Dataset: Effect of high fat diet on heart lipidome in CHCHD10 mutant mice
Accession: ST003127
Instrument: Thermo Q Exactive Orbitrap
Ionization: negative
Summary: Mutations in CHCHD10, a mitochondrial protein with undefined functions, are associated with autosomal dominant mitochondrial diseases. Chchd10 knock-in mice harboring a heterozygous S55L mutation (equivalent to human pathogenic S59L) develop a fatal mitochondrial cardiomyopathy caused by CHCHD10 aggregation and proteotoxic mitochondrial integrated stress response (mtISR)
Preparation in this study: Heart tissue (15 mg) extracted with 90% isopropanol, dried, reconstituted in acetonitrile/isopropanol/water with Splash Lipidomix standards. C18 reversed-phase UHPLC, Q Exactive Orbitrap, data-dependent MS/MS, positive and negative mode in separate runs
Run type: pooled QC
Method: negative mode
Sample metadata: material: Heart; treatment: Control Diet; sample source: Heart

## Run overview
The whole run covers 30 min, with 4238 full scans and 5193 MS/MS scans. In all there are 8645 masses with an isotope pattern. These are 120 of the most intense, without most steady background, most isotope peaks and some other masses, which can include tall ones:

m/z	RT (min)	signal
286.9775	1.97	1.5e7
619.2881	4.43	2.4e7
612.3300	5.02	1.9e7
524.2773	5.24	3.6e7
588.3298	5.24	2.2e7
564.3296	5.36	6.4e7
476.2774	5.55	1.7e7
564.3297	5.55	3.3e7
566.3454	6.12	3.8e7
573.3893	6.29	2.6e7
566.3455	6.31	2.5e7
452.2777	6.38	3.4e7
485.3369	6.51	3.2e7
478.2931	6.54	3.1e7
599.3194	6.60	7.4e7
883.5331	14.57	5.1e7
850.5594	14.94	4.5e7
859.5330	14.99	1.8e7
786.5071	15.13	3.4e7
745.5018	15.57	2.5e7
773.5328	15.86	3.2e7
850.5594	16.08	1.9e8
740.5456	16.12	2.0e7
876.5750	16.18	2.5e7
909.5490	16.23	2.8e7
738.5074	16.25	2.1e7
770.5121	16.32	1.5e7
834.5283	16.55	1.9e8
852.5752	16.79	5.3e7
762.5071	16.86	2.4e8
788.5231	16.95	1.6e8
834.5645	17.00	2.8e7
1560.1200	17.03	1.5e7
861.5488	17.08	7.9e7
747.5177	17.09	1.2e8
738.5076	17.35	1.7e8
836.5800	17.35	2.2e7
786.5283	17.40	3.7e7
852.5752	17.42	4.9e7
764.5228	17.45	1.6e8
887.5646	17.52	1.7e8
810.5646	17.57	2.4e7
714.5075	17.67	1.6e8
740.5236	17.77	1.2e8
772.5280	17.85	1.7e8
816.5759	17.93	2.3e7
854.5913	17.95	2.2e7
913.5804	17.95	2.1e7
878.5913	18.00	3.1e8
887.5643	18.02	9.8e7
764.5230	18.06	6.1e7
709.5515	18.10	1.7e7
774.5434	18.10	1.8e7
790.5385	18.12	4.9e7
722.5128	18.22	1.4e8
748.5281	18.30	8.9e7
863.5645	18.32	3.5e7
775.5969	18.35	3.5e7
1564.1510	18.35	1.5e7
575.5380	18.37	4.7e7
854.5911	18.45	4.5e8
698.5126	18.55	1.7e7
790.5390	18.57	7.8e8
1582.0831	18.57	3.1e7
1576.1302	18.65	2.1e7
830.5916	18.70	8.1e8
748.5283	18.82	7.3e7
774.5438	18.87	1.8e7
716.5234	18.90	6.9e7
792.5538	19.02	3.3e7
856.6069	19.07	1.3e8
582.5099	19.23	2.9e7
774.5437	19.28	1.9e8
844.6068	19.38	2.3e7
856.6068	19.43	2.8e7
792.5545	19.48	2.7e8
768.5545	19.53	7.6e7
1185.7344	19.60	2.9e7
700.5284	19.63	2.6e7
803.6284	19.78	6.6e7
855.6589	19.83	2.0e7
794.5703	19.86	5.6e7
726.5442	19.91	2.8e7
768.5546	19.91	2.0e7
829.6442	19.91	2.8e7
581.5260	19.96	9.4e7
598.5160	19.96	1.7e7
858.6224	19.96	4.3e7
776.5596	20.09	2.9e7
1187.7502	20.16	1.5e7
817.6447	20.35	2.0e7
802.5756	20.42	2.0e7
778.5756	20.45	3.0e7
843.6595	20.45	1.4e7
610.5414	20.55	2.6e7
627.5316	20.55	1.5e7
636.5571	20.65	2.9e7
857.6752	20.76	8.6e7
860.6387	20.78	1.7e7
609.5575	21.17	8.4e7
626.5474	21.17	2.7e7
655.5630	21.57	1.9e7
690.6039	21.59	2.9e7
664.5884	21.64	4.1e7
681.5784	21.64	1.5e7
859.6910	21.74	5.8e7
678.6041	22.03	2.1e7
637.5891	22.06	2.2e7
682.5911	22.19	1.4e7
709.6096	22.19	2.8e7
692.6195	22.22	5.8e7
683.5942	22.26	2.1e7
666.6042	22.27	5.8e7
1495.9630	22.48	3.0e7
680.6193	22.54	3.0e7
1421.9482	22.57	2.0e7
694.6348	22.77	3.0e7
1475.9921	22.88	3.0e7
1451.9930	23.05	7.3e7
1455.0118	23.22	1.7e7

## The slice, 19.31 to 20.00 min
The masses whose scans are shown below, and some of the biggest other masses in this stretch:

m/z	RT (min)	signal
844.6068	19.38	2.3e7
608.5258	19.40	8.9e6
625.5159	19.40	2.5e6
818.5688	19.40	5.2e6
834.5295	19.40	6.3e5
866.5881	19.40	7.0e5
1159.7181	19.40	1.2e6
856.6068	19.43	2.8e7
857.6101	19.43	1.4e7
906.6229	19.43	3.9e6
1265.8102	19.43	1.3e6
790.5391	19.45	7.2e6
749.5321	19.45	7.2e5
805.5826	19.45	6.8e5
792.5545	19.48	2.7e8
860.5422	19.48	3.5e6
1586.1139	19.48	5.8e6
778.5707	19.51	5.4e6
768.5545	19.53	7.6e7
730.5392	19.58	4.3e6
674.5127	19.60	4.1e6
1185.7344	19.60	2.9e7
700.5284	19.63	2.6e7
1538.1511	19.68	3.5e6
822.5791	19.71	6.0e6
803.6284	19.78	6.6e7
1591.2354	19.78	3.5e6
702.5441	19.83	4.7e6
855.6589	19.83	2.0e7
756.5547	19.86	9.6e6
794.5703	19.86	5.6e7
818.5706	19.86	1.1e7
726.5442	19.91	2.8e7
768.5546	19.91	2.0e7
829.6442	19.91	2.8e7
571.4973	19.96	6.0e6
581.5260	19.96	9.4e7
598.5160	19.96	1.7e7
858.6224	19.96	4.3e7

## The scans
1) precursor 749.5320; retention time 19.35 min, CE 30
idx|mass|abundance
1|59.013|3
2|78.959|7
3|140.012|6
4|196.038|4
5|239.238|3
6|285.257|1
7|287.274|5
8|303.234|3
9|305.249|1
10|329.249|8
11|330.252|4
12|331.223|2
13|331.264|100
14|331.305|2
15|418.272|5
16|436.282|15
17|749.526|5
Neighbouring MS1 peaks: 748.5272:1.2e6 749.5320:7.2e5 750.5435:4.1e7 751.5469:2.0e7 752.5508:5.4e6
[M-H]- of PE O-38:6, C43H76NO7P. The selected precursor is its M+1 isotope peak.

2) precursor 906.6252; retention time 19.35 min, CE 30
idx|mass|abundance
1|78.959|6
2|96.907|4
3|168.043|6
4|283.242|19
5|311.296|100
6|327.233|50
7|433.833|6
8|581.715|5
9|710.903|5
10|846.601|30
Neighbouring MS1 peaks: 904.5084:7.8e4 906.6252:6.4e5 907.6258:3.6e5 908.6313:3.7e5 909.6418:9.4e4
[M+HCOO]- of PC 20:0_22:6, C50H88NO8P (rule-based lipid annotation).
Peak formulas, by exact mass:
846.601 C49H85NO8P- loss of C2H4O2
327.233 C22H31O2-
311.296 C20H39O2-
283.242 C21H31-
168.043 C4H11NO4P-
78.959 O3P-

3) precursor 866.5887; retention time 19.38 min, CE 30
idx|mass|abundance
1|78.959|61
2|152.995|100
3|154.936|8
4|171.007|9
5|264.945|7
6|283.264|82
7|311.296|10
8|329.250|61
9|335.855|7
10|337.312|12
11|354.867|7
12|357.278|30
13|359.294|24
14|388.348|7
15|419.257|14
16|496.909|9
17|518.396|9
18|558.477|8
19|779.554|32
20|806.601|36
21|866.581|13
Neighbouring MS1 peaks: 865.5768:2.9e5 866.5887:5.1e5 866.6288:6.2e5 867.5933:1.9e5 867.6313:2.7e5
Composition C46H86NNaO10P-; not identified further. This ion alone may not settle the call.
Peak formulas, by exact mass:
866.581 C46H86NNaO10P- precursor
518.396 C26H58NNaO5P-
359.294 C22H40NaO2-
357.278 C22H38NaO2-
337.312 C22H41O2-
311.296 C20H39O2-
283.264 C18H35O2-
78.959 O3P-

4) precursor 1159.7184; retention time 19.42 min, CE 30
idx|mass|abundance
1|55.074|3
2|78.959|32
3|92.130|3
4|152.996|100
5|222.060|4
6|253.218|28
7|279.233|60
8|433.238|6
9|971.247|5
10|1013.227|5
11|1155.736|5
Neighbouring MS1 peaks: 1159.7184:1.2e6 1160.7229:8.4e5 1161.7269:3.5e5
Best ion formula, uncertain: C61H109O16P2-.
Structure candidates for C61H110O16P2 [M-H]-, most likely first:
CCCCCC=CCC=CCCCCCCCC(=O)OCC(O)COP(=O)(O)OCC(O)COP(=O)(O)OCC(COC(=O)CCCCCCCC=CCC=CCCCCC)OC(=O)CCCCCCCC=CCCCCCC, p=0.10
CCCCCC=CCC=CCCCCCCCC(=O)OCC(O)COP(=O)(O)OCC(O)COP(=O)(O)OCC(COC(=O)CCCCCCCC=CCCCCCC)OC(=O)CCCCCCCC=CCC=CCCCCC, p=0.06
CCCCCC=CCC=CCCCCCCCC(=O)OCC(COP(=O)(O)OCC(O)COP(=O)(O)OCC(O)COC(=O)CCCCCCCC=CCCCCCC)OC(=O)CCCCCCCC=CCC=CCCCCC, p=0.05
none of these, p=0.79
Peak formulas, by exact mass:
433.238 C28H33O4-
279.233 C18H31O2-
253.218 C16H29O2-
152.996 C3H6O5P-
78.959 O3P-

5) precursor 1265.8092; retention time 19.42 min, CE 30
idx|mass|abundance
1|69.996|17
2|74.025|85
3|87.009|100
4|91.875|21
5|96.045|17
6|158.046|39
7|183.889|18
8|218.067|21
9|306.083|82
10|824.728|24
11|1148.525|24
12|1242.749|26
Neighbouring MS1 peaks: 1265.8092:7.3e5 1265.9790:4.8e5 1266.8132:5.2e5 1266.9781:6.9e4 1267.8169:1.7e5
No annotation.

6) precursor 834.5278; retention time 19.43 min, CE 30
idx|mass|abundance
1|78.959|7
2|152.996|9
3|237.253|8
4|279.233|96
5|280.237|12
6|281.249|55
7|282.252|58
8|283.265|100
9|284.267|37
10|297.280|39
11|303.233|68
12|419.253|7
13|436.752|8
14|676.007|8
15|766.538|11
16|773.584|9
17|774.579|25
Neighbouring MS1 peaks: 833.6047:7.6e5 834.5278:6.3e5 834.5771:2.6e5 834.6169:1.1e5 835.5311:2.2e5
A weak lead: PS 40:6, C46H78NO10P, [M-H]-. The call may need more than this one scan.
Peak formulas, by exact mass:
303.233 C20H31O2-
297.280 C19H37O2-
283.265 C18H35O2-
281.249 C18H33O2-
279.233 C18H31O2-
152.996 C3H6O5P-
78.959 O3P-

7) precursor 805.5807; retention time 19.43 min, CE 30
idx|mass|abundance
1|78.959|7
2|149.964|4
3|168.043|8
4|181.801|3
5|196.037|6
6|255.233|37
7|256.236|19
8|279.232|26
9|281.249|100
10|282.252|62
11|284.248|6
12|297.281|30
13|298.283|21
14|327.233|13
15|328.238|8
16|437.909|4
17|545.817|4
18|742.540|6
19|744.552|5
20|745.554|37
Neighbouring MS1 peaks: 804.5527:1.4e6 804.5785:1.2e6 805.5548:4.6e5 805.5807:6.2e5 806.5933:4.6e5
Probably PC 34:1, C42H82NO8P, as [M+HCOO]-. The selected precursor is its M+1 isotope peak.

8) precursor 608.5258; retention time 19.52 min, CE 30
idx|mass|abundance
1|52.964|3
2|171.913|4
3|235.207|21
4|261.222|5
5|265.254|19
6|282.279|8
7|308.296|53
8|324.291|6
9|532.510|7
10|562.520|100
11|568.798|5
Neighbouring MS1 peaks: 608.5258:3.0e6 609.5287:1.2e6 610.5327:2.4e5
Composition C37H70NO5-; not identified further.
Peak formulas, by exact mass:
562.520 C36H68NO3- loss of CH2O2
532.510 C35H66NO2- loss of C2H4O3
324.291 C20H38NO2-
308.296 C20H38NO-
282.279 C18H36NO-
265.254 C18H33O-
261.222 C18H29O-
235.207 C16H27O-

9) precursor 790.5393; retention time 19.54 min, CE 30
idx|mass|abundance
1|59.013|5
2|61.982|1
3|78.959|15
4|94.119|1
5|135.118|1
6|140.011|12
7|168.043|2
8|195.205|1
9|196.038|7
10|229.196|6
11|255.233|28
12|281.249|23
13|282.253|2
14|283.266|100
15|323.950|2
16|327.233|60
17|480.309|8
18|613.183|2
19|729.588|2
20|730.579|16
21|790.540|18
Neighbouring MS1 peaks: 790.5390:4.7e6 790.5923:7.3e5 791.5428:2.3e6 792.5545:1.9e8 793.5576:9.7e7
Composition C45H77NO8P-; not identified further. Likely class: Glycerophospholipids.
Peak formulas, by exact mass:
790.540 C45H77NO8P- precursor
480.309 C23H47NO7P-
327.233 C22H31O2-
281.249 C18H33O2-
255.233 C16H31O2-
229.196 C17H25-
196.038 C5H11NO5P-
140.011 C2H7NO4P-
78.959 O3P-
59.013 C2H3O2-

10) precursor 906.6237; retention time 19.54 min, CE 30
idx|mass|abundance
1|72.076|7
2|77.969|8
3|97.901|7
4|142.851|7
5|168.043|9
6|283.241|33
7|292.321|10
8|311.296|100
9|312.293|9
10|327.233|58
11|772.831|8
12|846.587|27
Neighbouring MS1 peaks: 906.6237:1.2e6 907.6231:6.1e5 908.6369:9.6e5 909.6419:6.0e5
A weak lead: PC 42:6, C50H88NO8P, [M+HCOO]-. This scan alone may not settle the call.
Peak formulas, by exact mass:
327.233 C22H31O2-
311.296 C20H39O2-
168.043 C4H11NO4P-

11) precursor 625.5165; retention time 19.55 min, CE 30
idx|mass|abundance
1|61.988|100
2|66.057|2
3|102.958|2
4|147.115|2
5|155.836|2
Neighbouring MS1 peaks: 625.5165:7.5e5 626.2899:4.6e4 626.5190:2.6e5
Ranked ion formulas (unconfirmed): C36H69N2O6- 0.16.

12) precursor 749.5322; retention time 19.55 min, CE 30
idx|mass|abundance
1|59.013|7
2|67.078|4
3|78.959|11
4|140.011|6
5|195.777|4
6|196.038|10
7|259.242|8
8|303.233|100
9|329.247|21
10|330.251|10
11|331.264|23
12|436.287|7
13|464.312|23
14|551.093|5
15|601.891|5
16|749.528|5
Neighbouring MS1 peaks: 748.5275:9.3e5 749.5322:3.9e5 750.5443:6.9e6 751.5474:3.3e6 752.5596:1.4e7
[M-H]- of PE O-38:6, C43H76NO7P. The selected precursor is its M+1 isotope peak.

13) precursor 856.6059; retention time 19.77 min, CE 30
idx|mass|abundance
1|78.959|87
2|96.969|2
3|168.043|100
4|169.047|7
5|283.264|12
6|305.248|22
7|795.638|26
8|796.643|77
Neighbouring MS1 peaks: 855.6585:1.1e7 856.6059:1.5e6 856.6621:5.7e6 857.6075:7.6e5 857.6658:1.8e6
Probably PC 38:3, C46H86NO8P, as [M+HCOO]-. The spectrum may be mixed.
Peak formulas, by exact mass:
305.248 C20H33O2-
283.264 C18H35O2-
168.043 C4H11NO4P-
78.959 O3P-

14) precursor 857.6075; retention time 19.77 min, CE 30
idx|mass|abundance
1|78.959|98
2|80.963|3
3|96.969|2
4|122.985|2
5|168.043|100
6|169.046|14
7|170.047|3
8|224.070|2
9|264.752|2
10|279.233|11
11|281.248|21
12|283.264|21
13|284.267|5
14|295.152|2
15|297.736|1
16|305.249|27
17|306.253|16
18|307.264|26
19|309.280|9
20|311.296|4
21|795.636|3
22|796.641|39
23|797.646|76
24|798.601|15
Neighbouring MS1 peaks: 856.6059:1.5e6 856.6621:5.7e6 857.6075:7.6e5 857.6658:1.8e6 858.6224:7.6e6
Probably PC 38:3, C46H86NO8P, as [M+HCOO]-. The selected precursor is its M+1 isotope peak. The spectrum may be mixed.

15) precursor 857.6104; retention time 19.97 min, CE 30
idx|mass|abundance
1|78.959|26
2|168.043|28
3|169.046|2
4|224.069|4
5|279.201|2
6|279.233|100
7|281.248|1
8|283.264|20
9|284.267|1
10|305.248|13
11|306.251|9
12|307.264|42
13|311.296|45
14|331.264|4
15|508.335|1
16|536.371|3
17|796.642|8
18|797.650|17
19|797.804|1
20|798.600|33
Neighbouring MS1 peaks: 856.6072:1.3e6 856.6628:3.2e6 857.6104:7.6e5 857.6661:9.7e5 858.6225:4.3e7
Probably PC 38:3, C46H86NO8P, as [M+HCOO]-. The selected precursor is its M+1 isotope peak. The spectrum may be mixed.

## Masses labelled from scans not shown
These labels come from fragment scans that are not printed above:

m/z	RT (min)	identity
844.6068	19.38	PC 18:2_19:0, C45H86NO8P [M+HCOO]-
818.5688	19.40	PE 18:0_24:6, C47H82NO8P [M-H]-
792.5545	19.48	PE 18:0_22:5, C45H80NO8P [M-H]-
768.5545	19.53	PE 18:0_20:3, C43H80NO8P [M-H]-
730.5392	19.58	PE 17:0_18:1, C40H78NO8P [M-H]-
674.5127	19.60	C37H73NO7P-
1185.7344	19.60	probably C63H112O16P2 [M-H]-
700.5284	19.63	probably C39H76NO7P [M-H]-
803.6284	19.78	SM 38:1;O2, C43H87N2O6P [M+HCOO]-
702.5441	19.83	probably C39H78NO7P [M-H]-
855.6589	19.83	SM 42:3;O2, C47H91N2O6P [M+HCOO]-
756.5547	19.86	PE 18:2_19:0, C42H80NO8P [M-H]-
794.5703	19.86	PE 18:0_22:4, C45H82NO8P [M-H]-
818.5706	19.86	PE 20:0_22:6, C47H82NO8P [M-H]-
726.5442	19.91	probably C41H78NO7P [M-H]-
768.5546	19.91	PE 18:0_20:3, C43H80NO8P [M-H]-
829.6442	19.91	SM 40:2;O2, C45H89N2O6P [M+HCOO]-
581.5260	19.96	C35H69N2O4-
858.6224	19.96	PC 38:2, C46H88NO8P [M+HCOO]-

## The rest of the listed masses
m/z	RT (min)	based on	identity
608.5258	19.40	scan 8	C37H70NO5-
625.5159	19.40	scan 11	not assigned
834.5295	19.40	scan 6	tentatively PS 40:6, C46H78NO10P [M-H]-
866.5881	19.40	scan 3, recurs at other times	probably C46H86NNaO10P- (perhaps background, or a peak's tail)
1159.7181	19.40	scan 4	tentatively C61H109O16P2-
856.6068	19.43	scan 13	likely PC 38:3, C46H86NO8P [M+HCOO]- (the spectrum may be mixed)
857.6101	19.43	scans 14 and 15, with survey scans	probably an isotope peak of 856.6068
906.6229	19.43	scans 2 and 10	PC 20:0_22:6, C50H88NO8P [M+HCOO]-
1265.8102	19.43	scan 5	not assigned
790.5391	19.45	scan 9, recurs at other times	C45H77NO8P- (perhaps background, or a peak's tail)
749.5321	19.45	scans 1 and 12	perhaps an isotope peak of C43H75NO7P-
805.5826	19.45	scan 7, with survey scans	probably an isotope peak of 804.5786
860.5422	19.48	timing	probably [M-H+HCOONa]- of the molecule that gives 792.5545 (PE 18:0_22:5)
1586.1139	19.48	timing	probably [2M-H]- of the molecule that gives 792.5545 (PE 18:0_22:5)
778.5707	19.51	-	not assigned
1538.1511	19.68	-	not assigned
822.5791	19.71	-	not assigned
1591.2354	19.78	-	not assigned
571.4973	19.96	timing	probably [M+Cl]- of the molecule that gives 581.5260 (C34H68N2O2)
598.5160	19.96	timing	probably [M+NO3]- of the molecule that gives 581.5260 (C34H68N2O2)

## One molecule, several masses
- At 19.48 min, 3 masses probably come from one molecule, PE 18:0_22:5 (C45H80NO8P): 792.5545 [M-H]-, 860.5422 [M-H+HCOONa]- and 1586.1139 [2M-H]-.
- At 19.96 min, 3 masses probably come from one molecule, C34H68N2O2: 581.5260 [M+HCOO]-, 571.4973 [M+Cl]- and 598.5160 [M+NO3]-.